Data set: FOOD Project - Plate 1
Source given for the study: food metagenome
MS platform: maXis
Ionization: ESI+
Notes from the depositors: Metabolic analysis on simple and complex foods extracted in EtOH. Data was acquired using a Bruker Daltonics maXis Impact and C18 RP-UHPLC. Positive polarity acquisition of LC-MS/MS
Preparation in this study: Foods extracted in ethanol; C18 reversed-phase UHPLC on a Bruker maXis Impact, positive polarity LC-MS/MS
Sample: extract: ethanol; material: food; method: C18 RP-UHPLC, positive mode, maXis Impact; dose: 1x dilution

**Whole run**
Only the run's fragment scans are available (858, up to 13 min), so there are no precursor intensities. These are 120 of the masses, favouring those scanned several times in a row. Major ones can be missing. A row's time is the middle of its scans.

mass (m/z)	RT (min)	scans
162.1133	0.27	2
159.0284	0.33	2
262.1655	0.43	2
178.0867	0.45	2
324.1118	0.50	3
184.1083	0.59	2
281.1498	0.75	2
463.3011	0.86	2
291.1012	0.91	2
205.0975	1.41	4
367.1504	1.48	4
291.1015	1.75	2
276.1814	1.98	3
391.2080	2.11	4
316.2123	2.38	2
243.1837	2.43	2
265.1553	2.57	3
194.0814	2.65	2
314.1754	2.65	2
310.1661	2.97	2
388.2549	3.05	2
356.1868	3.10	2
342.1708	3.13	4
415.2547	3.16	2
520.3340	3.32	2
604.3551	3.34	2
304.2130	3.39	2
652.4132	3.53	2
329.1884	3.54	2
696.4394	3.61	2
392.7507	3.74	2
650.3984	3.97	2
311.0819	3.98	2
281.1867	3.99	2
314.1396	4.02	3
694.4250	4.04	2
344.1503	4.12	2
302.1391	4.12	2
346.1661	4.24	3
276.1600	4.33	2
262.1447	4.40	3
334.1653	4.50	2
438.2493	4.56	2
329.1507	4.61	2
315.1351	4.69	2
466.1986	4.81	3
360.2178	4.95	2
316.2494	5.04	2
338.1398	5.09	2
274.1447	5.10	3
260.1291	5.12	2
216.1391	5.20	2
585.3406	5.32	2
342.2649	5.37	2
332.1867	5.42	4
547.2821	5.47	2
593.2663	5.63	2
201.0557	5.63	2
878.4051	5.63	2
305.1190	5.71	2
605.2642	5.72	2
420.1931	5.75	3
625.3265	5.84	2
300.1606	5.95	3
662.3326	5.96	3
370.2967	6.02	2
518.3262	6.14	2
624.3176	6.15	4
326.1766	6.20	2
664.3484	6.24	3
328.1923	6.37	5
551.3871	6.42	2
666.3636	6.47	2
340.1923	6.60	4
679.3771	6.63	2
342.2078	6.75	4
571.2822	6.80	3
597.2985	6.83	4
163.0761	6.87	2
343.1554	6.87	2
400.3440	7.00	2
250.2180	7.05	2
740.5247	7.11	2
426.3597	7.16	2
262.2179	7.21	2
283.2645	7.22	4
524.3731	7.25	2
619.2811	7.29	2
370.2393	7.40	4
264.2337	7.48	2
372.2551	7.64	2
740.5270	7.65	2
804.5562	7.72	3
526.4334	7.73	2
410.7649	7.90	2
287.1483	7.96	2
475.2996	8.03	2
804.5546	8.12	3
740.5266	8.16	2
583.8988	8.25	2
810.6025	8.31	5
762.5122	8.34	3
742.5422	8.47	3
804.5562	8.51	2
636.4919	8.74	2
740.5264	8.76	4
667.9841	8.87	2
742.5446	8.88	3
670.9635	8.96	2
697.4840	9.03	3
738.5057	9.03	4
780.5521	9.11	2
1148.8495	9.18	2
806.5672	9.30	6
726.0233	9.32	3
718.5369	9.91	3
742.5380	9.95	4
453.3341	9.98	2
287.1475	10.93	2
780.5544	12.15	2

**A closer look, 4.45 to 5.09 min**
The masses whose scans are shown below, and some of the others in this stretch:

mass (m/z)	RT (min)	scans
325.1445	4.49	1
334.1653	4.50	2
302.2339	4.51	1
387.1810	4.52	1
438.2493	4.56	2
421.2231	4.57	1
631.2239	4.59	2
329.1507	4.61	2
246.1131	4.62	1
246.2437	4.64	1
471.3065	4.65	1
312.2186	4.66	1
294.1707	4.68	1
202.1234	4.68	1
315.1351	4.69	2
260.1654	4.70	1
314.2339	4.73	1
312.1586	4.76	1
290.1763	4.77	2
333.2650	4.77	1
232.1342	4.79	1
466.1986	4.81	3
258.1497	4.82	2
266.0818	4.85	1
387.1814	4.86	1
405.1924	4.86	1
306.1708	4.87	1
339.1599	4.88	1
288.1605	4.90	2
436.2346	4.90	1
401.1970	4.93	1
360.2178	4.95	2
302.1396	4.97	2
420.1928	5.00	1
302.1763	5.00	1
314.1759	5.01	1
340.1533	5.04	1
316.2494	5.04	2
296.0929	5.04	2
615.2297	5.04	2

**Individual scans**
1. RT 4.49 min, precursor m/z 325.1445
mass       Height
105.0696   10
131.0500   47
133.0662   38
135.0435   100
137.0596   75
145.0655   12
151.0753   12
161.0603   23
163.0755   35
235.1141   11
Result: Ion formula C20H21O4+; adduct and structure open. (p = 1.00).
Peak assignments: 163.0755 C10H11O2+ loss of C10H10O2; 161.0603 C10H9O2+ loss of C10H12O2; 151.0753 C9H11O2+ loss of C11H10O2; 145.0655 C10H9O+ loss of C10H12O3; 137.0596 C8H9O2+ loss of C12H12O2; 135.0435 C8H7O2+ loss of C12H14O2; 133.0662 C9H9O+ loss of C11H12O3; 131.0500 C9H7O+ loss of C11H14O3; 105.0696 C8H9+

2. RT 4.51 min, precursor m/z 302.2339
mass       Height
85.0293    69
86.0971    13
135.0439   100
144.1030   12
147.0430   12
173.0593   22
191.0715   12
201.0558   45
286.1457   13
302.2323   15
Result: Best ion formula, uncertain: C16H32NO4+. (p = 0.56).
Peak assignments: 302.2323 C16H32NO4+ (precursor); 144.1030 C7H14NO2+ loss of C9H18O2; 135.0439 C8H7O2+; 86.0971 C5H12N+; 85.0293 C4H5O2+

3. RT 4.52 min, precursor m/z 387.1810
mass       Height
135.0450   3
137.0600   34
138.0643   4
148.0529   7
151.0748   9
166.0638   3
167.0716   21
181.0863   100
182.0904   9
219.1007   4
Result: C22H27O6+; most likely C22H26O6 as [M+H]+. No structure assigned. (p = 0.78).
Peak assignments: 219.1007 C13H15O3+ loss of C9H12O3; 181.0863 C10H13O3+; 167.0716 C9H11O3+; 151.0748 C9H11O2+; 137.0600 C8H9O2+

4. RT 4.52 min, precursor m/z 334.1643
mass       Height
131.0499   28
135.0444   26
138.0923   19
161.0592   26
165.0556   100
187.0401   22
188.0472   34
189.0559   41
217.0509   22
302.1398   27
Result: Tentatively COC(c1ccc2c(c1)OCO2)C(O)C=CC(=O)N1CCCCC1 (C18H23NO5, [M+H]+). (p = 0.55). Class: Benzodioxoles.
Peak assignments: 302.1398 C17H20NO4+ loss of CH4O; 217.0509 C12H9O4+ loss of C6H15NO; 189.0559 C11H9O3+ loss of C7H15NO2; 188.0472 C11H8O3+•; 187.0401 C11H7O3+ loss of C7H17NO2; 165.0556 C9H9O3+ loss of C9H15NO2; 161.0592 C10H9O2+ loss of C8H15NO3; 138.0923 C8H12NO+ loss of C10H12O4; 135.0444 C8H7O2+ loss of C10H17NO3; 131.0499 C9H7O+
Structure candidates for C18H23NO5 [M+H]+, most likely first: 55% COC(c1ccc2c(c1)OCO2)C(O)C=CC(=O)N1CCCCC1; 45% something else

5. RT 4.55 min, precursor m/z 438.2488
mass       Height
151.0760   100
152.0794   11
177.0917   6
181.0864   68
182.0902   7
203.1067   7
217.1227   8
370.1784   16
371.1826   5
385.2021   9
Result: Tentatively COc1ccc(CC(CO)C(CO)Cc2cc(OC)c(OC)c(OC)c2)cc1OC (C23H32O7, [M+NH4]+). (p = 0.67).
Peak assignments: 385.2021 C23H29O5+ loss of 2 H2O + NH3; 370.1784 C22H26O5+•; 217.1227 C14H17O2+; 203.1067 C13H15O2+; 181.0864 C10H13O3+; 177.0917 C11H13O2+; 151.0760 C9H11O2+
Structure candidates for C23H32O7 [M+NH4]+, most likely first: 67% COc1ccc(CC(CO)C(CO)Cc2cc(OC)c(OC)c(OC)c2)cc1OC; 33% something else

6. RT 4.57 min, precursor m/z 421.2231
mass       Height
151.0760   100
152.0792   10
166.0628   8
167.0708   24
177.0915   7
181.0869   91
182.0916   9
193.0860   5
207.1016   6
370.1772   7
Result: Appears at about the same time as scan 5, and the two masses fit one molecule, C23H32O7, as [M+NH4]+ there and [M+H]+ here. So this ion is probably C23H33O7+.
Peak assignments: 207.1016 C12H15O3+; 193.0860 C11H13O3+; 181.0869 C10H13O3+; 177.0915 C11H13O2+; 167.0708 C9H11O3+; 151.0760 C9H11O2+
Structure candidates for C23H32O7 [M+H]+, most likely first: 48% COc1ccc(CC(CO)C(CO)Cc2cc(OC)c(OC)c(OC)c2)cc1OC; 52% something else

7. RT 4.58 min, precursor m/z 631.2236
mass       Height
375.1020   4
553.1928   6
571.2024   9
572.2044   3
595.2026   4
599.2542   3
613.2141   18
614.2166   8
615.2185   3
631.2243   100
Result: Losses from the precursor: H2O to 613.2141, 2 H2O to 595.2026, C2H4O2 to 571.2024. Formula: undetermined. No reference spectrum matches.

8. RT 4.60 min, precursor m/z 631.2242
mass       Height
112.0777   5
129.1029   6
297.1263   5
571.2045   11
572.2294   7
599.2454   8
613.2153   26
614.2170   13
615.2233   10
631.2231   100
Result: Level 4: C31H36FN2O9P | [M+H]+.
Peak assignments: 631.2231 C31H37FN2O9P+ (precursor); 614.2170 C31H36FN2O8P+•; 613.2153 C31H35FN2O8P+ loss of H2O; 571.2045 C29H33FN2O7P+ loss of C2H4O2; 129.1029 C6H13N2O+

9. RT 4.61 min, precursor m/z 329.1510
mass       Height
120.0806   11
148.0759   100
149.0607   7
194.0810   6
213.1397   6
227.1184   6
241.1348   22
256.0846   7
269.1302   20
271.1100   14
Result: C18H21N2O4+; most likely C18H20N2O4 as [M+H]+. No structure assigned. (p = 0.93).
Peak assignments: 271.1100 C15H15N2O3+ loss of C3H6O; 269.1302 C16H17N2O2+ loss of C2H4O2; 241.1348 C15H17N2O+ loss of C3H4O3; 227.1184 C14H15N2O+ loss of C4H6O3; 213.1397 C14H17N2+ loss of C4H4O4; 194.0810 C10H12NO3+ loss of C8H9NO; 149.0607 C9H9O2+ loss of C9H12N2O2; 148.0759 C9H10NO+ loss of C9H11NO3; 120.0806 C8H10N+

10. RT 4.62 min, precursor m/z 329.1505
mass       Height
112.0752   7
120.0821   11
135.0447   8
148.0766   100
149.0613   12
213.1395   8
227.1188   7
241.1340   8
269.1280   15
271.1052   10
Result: C18H21N2O4+; most likely C18H20N2O4 as [M+H]+. No structure assigned. (p = 0.92).
Peak assignments: 269.1280 C16H17N2O2+ loss of C2H4O2; 241.1340 C15H17N2O+ loss of C3H4O3; 227.1188 C14H15N2O+ loss of C4H6O3; 213.1395 C14H17N2+ loss of C4H4O4; 148.0766 C9H10NO+ loss of C9H11NO3; 135.0447 C8H7O2+ loss of C10H14N2O2; 120.0821 C8H10N+; 112.0752 C6H10NO+

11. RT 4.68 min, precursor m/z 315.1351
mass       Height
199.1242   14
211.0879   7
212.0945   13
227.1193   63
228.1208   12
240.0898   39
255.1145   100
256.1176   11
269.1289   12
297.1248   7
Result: C17H19N2O4+; most likely C17H18N2O4 as [M+H]+. No structure assigned. (p = 0.91).
Peak assignments: 297.1248 C17H17N2O3+ loss of H2O; 269.1289 C16H17N2O2+ loss of CH2O2; 255.1145 C15H15N2O2+ loss of C2H4O2; 240.0898 C14H12N2O2+•; 227.1193 C14H15N2O+ loss of C3H4O3; 212.0945 C13H12N2O+•; 211.0879 C13H11N2O+ loss of C4H8O3; 199.1242 C13H15N2+ loss of C4H4O4

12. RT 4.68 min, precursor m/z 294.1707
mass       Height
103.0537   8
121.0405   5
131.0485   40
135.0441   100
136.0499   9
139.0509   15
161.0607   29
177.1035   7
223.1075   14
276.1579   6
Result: Ion formula C16H24NO4+; adduct and structure open. (p = 0.99). Class: Benzodioxoles.
Peak assignments: 161.0607 C10H9O2+ loss of C6H15NO2; 135.0441 C8H7O2+ loss of C8H17NO2; 131.0485 C9H7O+ loss of C7H17NO3; 103.0537 C8H7+ loss of C8H17NO4

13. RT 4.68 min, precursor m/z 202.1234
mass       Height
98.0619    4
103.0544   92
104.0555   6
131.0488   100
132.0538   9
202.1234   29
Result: Ion formula C13H16NO+; adduct and structure open. (p = 1.00). Class: Cinnamic acids and derivatives.
Peak assignments: 202.1234 C13H16NO+ (precursor); 131.0488 C9H7O+ loss of C4H9N; 103.0544 C8H7+ loss of C5H9NO

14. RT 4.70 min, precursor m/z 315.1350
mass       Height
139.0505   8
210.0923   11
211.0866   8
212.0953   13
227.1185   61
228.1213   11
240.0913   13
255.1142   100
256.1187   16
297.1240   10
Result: C17H19N2O4+; most likely C17H18N2O4 as [M+H]+. No structure assigned. (p = 0.95).
Peak assignments: 297.1240 C17H17N2O3+ loss of H2O; 255.1142 C15H15N2O2+ loss of C2H4O2; 240.0913 C14H12N2O2+•; 227.1185 C14H15N2O+ loss of C3H4O3; 212.0953 C13H12N2O+•; 211.0866 C13H11N2O+ loss of C4H8O3; 210.0923 C14H12NO+ loss of C3H7NO3; 139.0505 C6H7N2O2+ loss of C11H12O2
Structure candidates for C17H18N2O4 [M+H]+, most likely first: 6% C=CC1=C(C)C(=O)NC1=Cc1[nH]c(C=O)c(CCC(=O)O)c1C; 4% C=CC1=C(C)C(=Cc2[nH]c(C=O)c(CCC(=O)O)c2C)NC1=O; 90% something else

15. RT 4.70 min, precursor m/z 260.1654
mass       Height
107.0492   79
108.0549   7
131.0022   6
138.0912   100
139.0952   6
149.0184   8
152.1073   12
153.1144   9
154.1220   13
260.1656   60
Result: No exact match. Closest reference: Piperanine, O=C(C=CCCc1ccc2c(c1)OCO2)N1CCCCC1 ([M+H]+ 288.1594), shifted by -27.9949 (-CO). So [M+H]+ of C16H21NO2. The formula is firmer than the structure.
Peak assignments: 260.1656 C16H22NO2+ (precursor); 152.1073 C9H14NO+ loss of C7H8O; 138.0912 C8H12NO+ loss of C8H10O; 107.0492 C7H7O+ loss of C9H15NO

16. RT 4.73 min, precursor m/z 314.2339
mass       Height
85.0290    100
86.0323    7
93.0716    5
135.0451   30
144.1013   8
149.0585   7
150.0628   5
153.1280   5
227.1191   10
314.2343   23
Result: Ion formula C17H32NO4+; adduct and structure open. (p = 1.00). Class: Fatty Acyls.
Peak assignments: 314.2343 C17H32NO4+ (precursor); 153.1280 C10H17O+ loss of C7H15NO3; 144.1013 C7H14NO2+ loss of C10H18O2; 135.0451 C8H7O2+; 85.0290 C4H5O2+

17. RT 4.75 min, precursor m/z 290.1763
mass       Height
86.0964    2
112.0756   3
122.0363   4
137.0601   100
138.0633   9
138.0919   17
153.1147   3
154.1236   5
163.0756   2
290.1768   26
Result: Ion formula C17H24NO3+; adduct and structure open. (p = 0.99). Class: Phenols.
Peak assignments: 290.1768 C17H24NO3+ (precursor); 154.1236 C9H16NO+ loss of C8H8O2; 138.0919 C8H12NO+ loss of C9H12O2; 137.0601 C8H9O2+ loss of C9H15NO

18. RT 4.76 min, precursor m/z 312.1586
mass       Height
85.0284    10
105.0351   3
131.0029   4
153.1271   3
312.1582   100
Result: Tentatively COc1cc(CCC=CC(=O)N2CCCCC2)ccc1O (C17H23NO3, [M+Na]+). (p = 0.54). Class: Phenols. This ion alone may not settle the call.
Peak assignments: 312.1582 C17H23NNaO3+ (precursor); 153.1271 C10H17O+ loss of C7H6NNaO2; 85.0284 C4H5O2+

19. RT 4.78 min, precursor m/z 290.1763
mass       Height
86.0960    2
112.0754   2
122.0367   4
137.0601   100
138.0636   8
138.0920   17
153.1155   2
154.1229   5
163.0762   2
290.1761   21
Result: Comes out with scan 18, and the two masses fit one molecule, C17H23NO3, as [M+Na]+ there and [M+H]+ here. So this ion is probably C17H24NO3+.
Peak assignments: 290.1761 C17H24NO3+ (precursor); 154.1229 C9H16NO+ loss of C8H8O2; 138.0920 C8H12NO+ loss of C9H12O2; 137.0601 C8H9O2+ loss of C9H15NO

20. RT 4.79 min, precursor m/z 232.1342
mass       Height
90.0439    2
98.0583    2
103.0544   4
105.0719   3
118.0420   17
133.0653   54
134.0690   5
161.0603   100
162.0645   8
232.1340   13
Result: C14H17NO2, seen as [M+H]+. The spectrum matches Piperlotine A, COc1ccc(C=CC(=O)N2CCCC2)cc1 (MSI level 2). Belongs to Cinnamic acids and derivatives.
Peak assignments: 232.1340 C14H18NO2+ (precursor); 161.0603 C10H9O2+ loss of C4H9N; 133.0653 C9H9O+ loss of C5H9NO; 118.0420 C8H6O+•; 103.0544 C8H7+ loss of C6H11NO2

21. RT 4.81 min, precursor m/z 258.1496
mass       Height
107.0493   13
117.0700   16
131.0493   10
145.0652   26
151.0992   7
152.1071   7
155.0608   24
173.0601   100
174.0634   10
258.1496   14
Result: Ion formula C16H20NO2+; adduct and structure open. (p = 1.00).
Peak assignments: 258.1496 C16H20NO2+ (precursor); 173.0601 C11H9O2+ loss of C5H11N; 152.1071 C9H14NO+ loss of C7H6O; 145.0652 C10H9O+ loss of C6H11NO; 131.0493 C9H7O+ loss of C7H13NO; 117.0700 C9H9+ loss of C7H11NO2; 107.0493 C7H7O+ loss of C9H13NO

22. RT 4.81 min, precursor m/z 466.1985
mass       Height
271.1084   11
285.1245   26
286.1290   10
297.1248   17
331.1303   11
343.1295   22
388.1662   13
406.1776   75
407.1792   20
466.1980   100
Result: C25H28N3O6+; most likely C25H27N3O6 as [M+H]+. No structure assigned. (p = 0.73). Class: Tetrapyrroles and derivatives.
Peak assignments: 466.1980 C25H28N3O6+ (precursor); 406.1776 C23H24N3O4+ loss of C2H4O2; 388.1662 C23H22N3O3+ loss of C2H6O3; 343.1295 C18H19N2O5+ loss of C7H9NO; 331.1303 C17H19N2O5+ loss of C8H9NO; 297.1248 C17H17N2O3+ loss of C8H11NO3; 285.1245 C16H17N2O3+ loss of C9H11NO3; 271.1084 C15H15N2O3+ loss of C10H13NO3

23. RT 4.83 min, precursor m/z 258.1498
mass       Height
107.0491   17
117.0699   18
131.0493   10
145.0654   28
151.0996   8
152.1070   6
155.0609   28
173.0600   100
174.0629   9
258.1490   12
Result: Ion formula C16H20NO2+; adduct and structure open. (p = 1.00).
Peak assignments: 258.1490 C16H20NO2+ (precursor); 173.0600 C11H9O2+ loss of C5H11N; 152.1070 C9H14NO+ loss of C7H6O; 145.0654 C10H9O+ loss of C6H11NO; 131.0493 C9H7O+ loss of C7H13NO; 117.0699 C9H9+ loss of C7H11NO2; 107.0491 C7H7O+ loss of C9H13NO

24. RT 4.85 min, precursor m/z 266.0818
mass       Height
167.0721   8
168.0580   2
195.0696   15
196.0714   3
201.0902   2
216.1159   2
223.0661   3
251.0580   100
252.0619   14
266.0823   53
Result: Ion formula C16H12NO3+; adduct and structure open. (p = 1.00).
Peak assignments: 266.0823 C16H12NO3+ (precursor); 251.0580 C15H9NO3+•; 195.0696 C13H9NO+•

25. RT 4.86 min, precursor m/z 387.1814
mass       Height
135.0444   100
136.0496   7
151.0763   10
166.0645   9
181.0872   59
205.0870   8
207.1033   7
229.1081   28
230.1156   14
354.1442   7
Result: C22H27O6+; most likely C22H26O6 as [M+H]+. No structure assigned. (p = 0.75).
Peak assignments: 229.1081 C11H17O5+ loss of C11H10O; 207.1033 C12H15O3+ loss of C10H12O3; 205.0870 C12H13O3+ loss of C10H14O3; 181.0872 C10H13O3+; 151.0763 C9H11O2+; 135.0444 C8H7O2+
Structure candidates, most likely first: 20% Burseran, COc1cc(CC2COCC2Cc2ccc3c(c2)OCO3)cc(OC)c1OC as [M+H]+; 18% dihydroclusin, COc1cc(CC(CO)C(CO)Cc2ccc3c(c2)OCO3)cc(OC)c1OC as [M+H-H2O]+; 62% something else

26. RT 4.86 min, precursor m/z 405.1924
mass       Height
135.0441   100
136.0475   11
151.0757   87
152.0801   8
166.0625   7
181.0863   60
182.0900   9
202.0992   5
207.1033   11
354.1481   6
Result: Tentatively dihydroclusin, COc1cc(CC(CO)C(CO)Cc2ccc3c(c2)OCO3)cc(OC)c1OC (C22H28O7, [M+H]+). (p = 0.68).
Peak assignments: 207.1033 C12H15O3+ loss of C10H14O4; 181.0863 C10H13O3+; 151.0757 C9H11O2+; 135.0441 C8H7O2+
Structure candidates for C22H28O7 [M+H]+, most likely first: 68% dihydroclusin, COc1cc(CC(CO)C(CO)Cc2ccc3c(c2)OCO3)cc(OC)c1OC; 32% something else

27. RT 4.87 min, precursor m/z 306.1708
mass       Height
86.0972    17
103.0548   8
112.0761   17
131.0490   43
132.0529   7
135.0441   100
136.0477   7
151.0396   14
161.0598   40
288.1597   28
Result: C17H24NO4+; most likely C17H23NO4 as [M+H]+. No structure assigned. (p = 0.99). Class: Benzodioxoles.
Peak assignments: 288.1597 C17H22NO3+ loss of H2O; 161.0598 C10H9O2+ loss of C7H15NO2; 151.0396 C8H7O3+ loss of C9H17NO; 135.0441 C8H7O2+ loss of C9H17NO2; 131.0490 C9H7O+ loss of C8H17NO3; 112.0761 C6H10NO+ loss of C11H14O3; 103.0548 C8H7+; 86.0972 C5H12N+

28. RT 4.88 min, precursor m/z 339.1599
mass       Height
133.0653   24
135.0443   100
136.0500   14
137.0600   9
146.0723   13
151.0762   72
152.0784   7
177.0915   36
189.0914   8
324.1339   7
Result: Ion formula C21H23O4+; adduct and structure open. (p = 0.99).
Peak assignments: 189.0914 C12H13O2+ loss of C9H10O2; 177.0915 C11H13O2+ loss of C10H10O2; 151.0762 C9H11O2+ loss of C12H12O2; 146.0723 C10H10O+•; 137.0600 C8H9O2+; 135.0443 C8H7O2+; 133.0653 C9H9O+

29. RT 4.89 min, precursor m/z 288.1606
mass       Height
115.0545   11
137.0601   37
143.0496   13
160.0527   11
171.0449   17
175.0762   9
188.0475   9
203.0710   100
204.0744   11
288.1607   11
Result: Ion formula C17H22NO3+; adduct and structure open. (p = 1.00). Class: Phenols.
Peak assignments: 288.1607 C17H22NO3+ (precursor); 203.0710 C12H11O3+ loss of C5H11N; 175.0762 C11H11O2+ loss of C6H11NO; 171.0449 C11H7O2+ loss of C6H15NO; 160.0527 C10H8O2+•; 143.0496 C10H7O+ loss of C7H15NO2; 137.0601 C8H9O2+ loss of C9H13NO; 115.0545 C9H7+ loss of C8H15NO3

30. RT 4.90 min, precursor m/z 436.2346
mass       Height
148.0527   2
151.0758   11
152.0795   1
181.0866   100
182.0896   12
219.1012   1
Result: C23H34NO7+; most likely C23H30O7 as [M+NH4]+. No structure assigned. (p = 0.96).
Peak assignments: 181.0866 C10H13O3+; 151.0758 C9H11O2+

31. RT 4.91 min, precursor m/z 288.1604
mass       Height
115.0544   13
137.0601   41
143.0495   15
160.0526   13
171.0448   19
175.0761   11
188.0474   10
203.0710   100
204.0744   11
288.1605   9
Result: Ion formula C17H22NO3+; adduct and structure open. (p = 1.00). Class: Phenols.
Peak assignments: 288.1605 C17H22NO3+ (precursor); 203.0710 C12H11O3+ loss of C5H11N; 188.0474 C11H8O3+•; 175.0761 C11H11O2+ loss of C6H11NO; 171.0448 C11H7O2+ loss of C6H15NO; 160.0526 C10H8O2+•; 143.0495 C10H7O+ loss of C7H15NO2; 137.0601 C8H9O2+ loss of C9H13NO; 115.0544 C9H7+ loss of C8H15NO3

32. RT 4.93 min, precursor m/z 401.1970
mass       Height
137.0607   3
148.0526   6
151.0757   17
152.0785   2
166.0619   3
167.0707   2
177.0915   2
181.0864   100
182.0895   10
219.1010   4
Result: C23H29O6+; most likely C23H28O6 as [M+H]+. No structure assigned. (p = 0.75).
Peak assignments: 181.0864 C10H13O3+; 151.0757 C9H11O2+

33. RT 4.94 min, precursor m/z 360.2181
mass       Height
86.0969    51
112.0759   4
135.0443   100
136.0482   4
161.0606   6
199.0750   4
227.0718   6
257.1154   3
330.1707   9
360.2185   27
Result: Ion formula C21H30NO4+; adduct and structure open. (p = 1.00). Class: Benzodioxoles.
Peak assignments: 360.2185 C21H30NO4+ (precursor); 330.1707 C19H24NO4+ loss of C2H6; 199.0750 C13H11O2+ loss of C8H19NO2; 161.0606 C10H9O2+ loss of C11H21NO2; 135.0443 C8H7O2+; 112.0759 C6H10NO+; 86.0969 C5H12N+

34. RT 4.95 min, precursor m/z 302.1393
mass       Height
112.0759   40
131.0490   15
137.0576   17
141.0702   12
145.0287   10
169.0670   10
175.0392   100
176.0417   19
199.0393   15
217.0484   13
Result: C17H20NO4+; most likely C17H19NO4 as [M+H]+. No structure assigned. (p = 0.99).
Peak assignments: 199.0393 C12H7O3+ loss of C5H13NO; 175.0392 C10H7O3+ loss of C7H13NO; 145.0287 C9H5O2+ loss of C8H15NO2; 141.0702 C11H9+ loss of C6H11NO4; 131.0490 C9H7O+ loss of C8H13NO3; 112.0759 C6H10NO+ loss of C11H10O3

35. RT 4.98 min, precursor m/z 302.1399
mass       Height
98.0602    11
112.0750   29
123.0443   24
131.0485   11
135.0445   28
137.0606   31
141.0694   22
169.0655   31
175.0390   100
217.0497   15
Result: C17H20NO4+; most likely C17H19NO4 as [M+H]+. No structure assigned. (p = 0.98).
Peak assignments: 217.0497 C12H9O4+ loss of C5H11N; 175.0390 C10H7O3+ loss of C7H13NO; 169.0655 C12H9O+ loss of C5H11NO3; 141.0694 C11H9+ loss of C6H11NO4; 137.0606 C8H9O2+ loss of C9H11NO2; 135.0445 C8H7O2+ loss of C9H13NO2; 131.0485 C9H7O+ loss of C8H13NO3; 123.0443 C7H7O2+ loss of C10H13NO2; 112.0750 C6H10NO+ loss of C11H10O3; 98.0602 C5H8NO+

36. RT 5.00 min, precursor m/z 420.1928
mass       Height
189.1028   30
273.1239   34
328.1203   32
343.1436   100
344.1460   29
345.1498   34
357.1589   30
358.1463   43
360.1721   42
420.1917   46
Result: C24H26N3O4+; most likely C24H25N3O4 as [M+H]+. No structure assigned. (p = 0.73).
Peak assignments: 420.1917 C24H26N3O4+ (precursor); 360.1721 C22H22N3O2+ loss of C2H4O2; 358.1463 C23H20NO3+ loss of CH6N2O; 357.1589 C23H21N2O2+ loss of CH5NO2; 345.1498 C23H21O3+ loss of CH5N3O; 343.1436 C22H19N2O2+ loss of C2H7NO2; 328.1203 C21H16N2O2+•; 273.1239 C15H17N2O3+ loss of C9H9NO; 189.1028 C11H13N2O+

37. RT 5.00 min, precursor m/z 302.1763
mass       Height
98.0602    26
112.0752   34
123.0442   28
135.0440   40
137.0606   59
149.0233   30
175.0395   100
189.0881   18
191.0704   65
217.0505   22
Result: C18H24NO3+; most likely C18H23NO3 as [M+H]+. No structure assigned. (p = 0.76).
Peak assignments: 191.0704 C11H11O3+ loss of C7H13N; 175.0395 C10H7O3+ loss of C8H17N; 149.0233 C8H5O3+ loss of C10H19N; 137.0606 C8H9O2+ loss of C10H15NO; 135.0440 C8H7O2+ loss of C10H17NO; 123.0442 C7H7O2+ loss of C11H17NO; 112.0752 C6H10NO+ loss of C12H14O2; 98.0602 C5H8NO+
Structure candidates for C18H23NO3 [M+H]+, most likely first: 5% O=C(C=CCCCCc1ccc2c(c1)OCO2)N1CCCC1; 5% 7-(1,3-benzodioxol-5-yl)-N-isobutyl-2,6-heptadienamide, CC(C)CNC(=O)C=CCCC=Cc1ccc2c(c1)OCO2; 90% something else

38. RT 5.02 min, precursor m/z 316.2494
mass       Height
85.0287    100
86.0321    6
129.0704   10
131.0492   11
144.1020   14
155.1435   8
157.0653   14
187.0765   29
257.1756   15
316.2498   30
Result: Fragments are those of a acylcarnitine. Mass fits CAR 10:0, C17H33NO4, as [M+H]+.
Peak assignments: 316.2498 C17H34NO4+ (precursor); 257.1756 C14H25O4+ loss of C3H9N; 155.1435 C10H19O+ loss of C7H15NO3; 144.1020 C7H14NO2+ loss of C10H20O2; 131.0492 C9H7O+; 129.0704 C10H9+; 85.0287 C4H5O2+

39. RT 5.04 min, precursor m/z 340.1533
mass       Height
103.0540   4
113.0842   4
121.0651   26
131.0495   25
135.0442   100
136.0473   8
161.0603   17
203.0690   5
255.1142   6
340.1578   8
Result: Ranked ion formulas (unconfirmed): C13H27NO7P+ 0.64. If C13H27NO7P+: fragments: 203.0690 C5H16O6P+, 161.0603 C10H9O2+, 135.0442 C8H7O2+, 131.0495 C9H7O+, 121.0651 C8H9O+, 103.0540 C8H7+. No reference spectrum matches.

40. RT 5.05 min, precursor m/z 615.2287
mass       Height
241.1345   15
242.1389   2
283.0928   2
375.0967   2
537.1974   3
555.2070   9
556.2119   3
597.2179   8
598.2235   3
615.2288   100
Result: C33H35N4O6S+; most likely C33H34N4O6S as [M+H]+. No structure assigned. (p = 0.78). Class: Tetrapyrroles and derivatives.
Peak assignments: 615.2288 C33H35N4O6S+ (precursor); 597.2179 C33H33N4O5S+ loss of H2O; 555.2070 C31H31N4O4S+ loss of C2H4O2; 537.1974 C31H29N4O3S+ loss of C2H6O3; 283.0928 C12H15N2O6+
Structure candidates for C33H34N4O6S [M+H]+, most likely first: 5% C=CC1=C(C)C(=Cc2[nH]c(C=c3[nH]c(=CC4=NC(=O)C(C)=C4C4CS4)c(C)c3CCC(=O)O)c(CCC(=O)O)c2C)NC1=O (in silico); 5% C=CC1=C(C)C(C=c2[nH]c(=Cc3[nH]c(C=c4[nH]c(O)c(C)c4=CC=S)c(C)c3CCC(=O)O)c(CCC(=O)O)c2C)=NC1=O; 90% something else

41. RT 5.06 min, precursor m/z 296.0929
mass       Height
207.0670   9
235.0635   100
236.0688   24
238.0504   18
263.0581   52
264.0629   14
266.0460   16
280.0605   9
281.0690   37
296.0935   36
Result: Level 3: C17H13NO4 | [M+H]+ | Piperolactam D or isomer | COc1c(OC)c(O)c2c3c(cc4ccccc42)NC(=O)c13. Belongs to Aristolactams.
Peak assignments: 296.0935 C17H14NO4+ (precursor); 281.0690 C16H11NO4+•; 280.0605 C16H10NO4+ loss of CH4; 266.0460 C15H8NO4+ loss of C2H6; 263.0581 C16H9NO3+•; 238.0504 C14H8NO3+ loss of C3H6O; 235.0635 C15H9NO2+•; 207.0670 C11H11O4+ loss of C6H3N

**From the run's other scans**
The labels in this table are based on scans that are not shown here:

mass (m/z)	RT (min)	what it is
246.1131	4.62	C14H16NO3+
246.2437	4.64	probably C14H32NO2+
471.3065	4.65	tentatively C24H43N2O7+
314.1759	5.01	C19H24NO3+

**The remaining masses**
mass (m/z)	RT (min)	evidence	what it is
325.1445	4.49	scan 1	C20H21O4+
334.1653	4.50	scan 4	tentatively COC(c1ccc2c(c1)OCO2)C(O)C=CC(=O)N1CCCCC1, C18H23NO5 [M+H]+
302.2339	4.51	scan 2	tentatively C16H32NO4+
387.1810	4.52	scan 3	probably C22H26O6 [M+H]+
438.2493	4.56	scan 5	tentatively COc1ccc(CC(CO)C(CO)Cc2cc(OC)c(OC)c(OC)c2)cc1OC, C23H32O7 [M+NH4]+
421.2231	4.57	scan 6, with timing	probably [M+H]+ of the molecule that gives 438.2493 (C23H32O7)
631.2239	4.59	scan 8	probably C31H36FN2O9P [M+H]+
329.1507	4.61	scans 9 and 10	probably C18H20N2O4 [M+H]+
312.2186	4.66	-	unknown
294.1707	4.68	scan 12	C16H24NO4+
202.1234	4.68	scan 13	C13H16NO+
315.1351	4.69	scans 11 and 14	probably C17H18N2O4 [M+H]+
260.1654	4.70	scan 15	probably C16H21NO2 [M+H]+
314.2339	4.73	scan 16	C17H32NO4+
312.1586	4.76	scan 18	tentatively COc1cc(CCC=CC(=O)N2CCCCC2)ccc1O, C17H23NO3 [M+Na]+
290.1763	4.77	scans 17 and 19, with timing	probably [M+H]+ of the molecule that gives 312.1586 (tentatively COc1cc(CCC=CC(=O)N2CCCCC2)ccc1O)
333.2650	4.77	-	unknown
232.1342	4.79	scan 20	putatively Piperlotine A, C14H17NO2 [M+H]+
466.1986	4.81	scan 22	probably C25H27N3O6 [M+H]+
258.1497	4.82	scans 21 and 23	C16H20NO2+
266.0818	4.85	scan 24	C16H12NO3+
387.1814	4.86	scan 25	probably C22H26O6 [M+H]+
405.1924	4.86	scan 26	tentatively dihydroclusin, C22H28O7 [M+H]+
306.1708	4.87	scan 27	probably C17H23NO4 [M+H]+
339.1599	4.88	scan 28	C21H23O4+
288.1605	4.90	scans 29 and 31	C17H22NO3+
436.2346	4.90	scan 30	probably C23H30O7 [M+NH4]+
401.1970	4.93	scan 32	probably C23H28O6 [M+H]+
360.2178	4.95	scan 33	C21H30NO4+
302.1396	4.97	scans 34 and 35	probably C17H19NO4 [M+H]+
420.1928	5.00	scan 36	probably C24H25N3O4 [M+H]+
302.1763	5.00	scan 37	probably C18H23NO3 [M+H]+
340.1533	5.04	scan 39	unknown
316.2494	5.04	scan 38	CAR 10:0, C17H33NO4 [M+H]+
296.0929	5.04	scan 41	tentatively Piperolactam D or an isomer, C17H13NO4 [M+H]+
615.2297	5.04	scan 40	probably C33H34N4O6S [M+H]+

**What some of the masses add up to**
- At 4.56 min, 2 masses probably come from one molecule, tentatively COc1ccc(CC(CO)C(CO)Cc2cc(OC)c(OC)c(OC)c2)cc1OC (C23H32O7): 438.2493 [M+NH4]+ and 421.2231 [M+H]+.
- At 4.76 min, 2 masses probably come from one molecule, tentatively COc1cc(CCC=CC(=O)N2CCCCC2)ccc1O (C17H23NO3): 312.1586 [M+Na]+ and 290.1763 [M+H]+.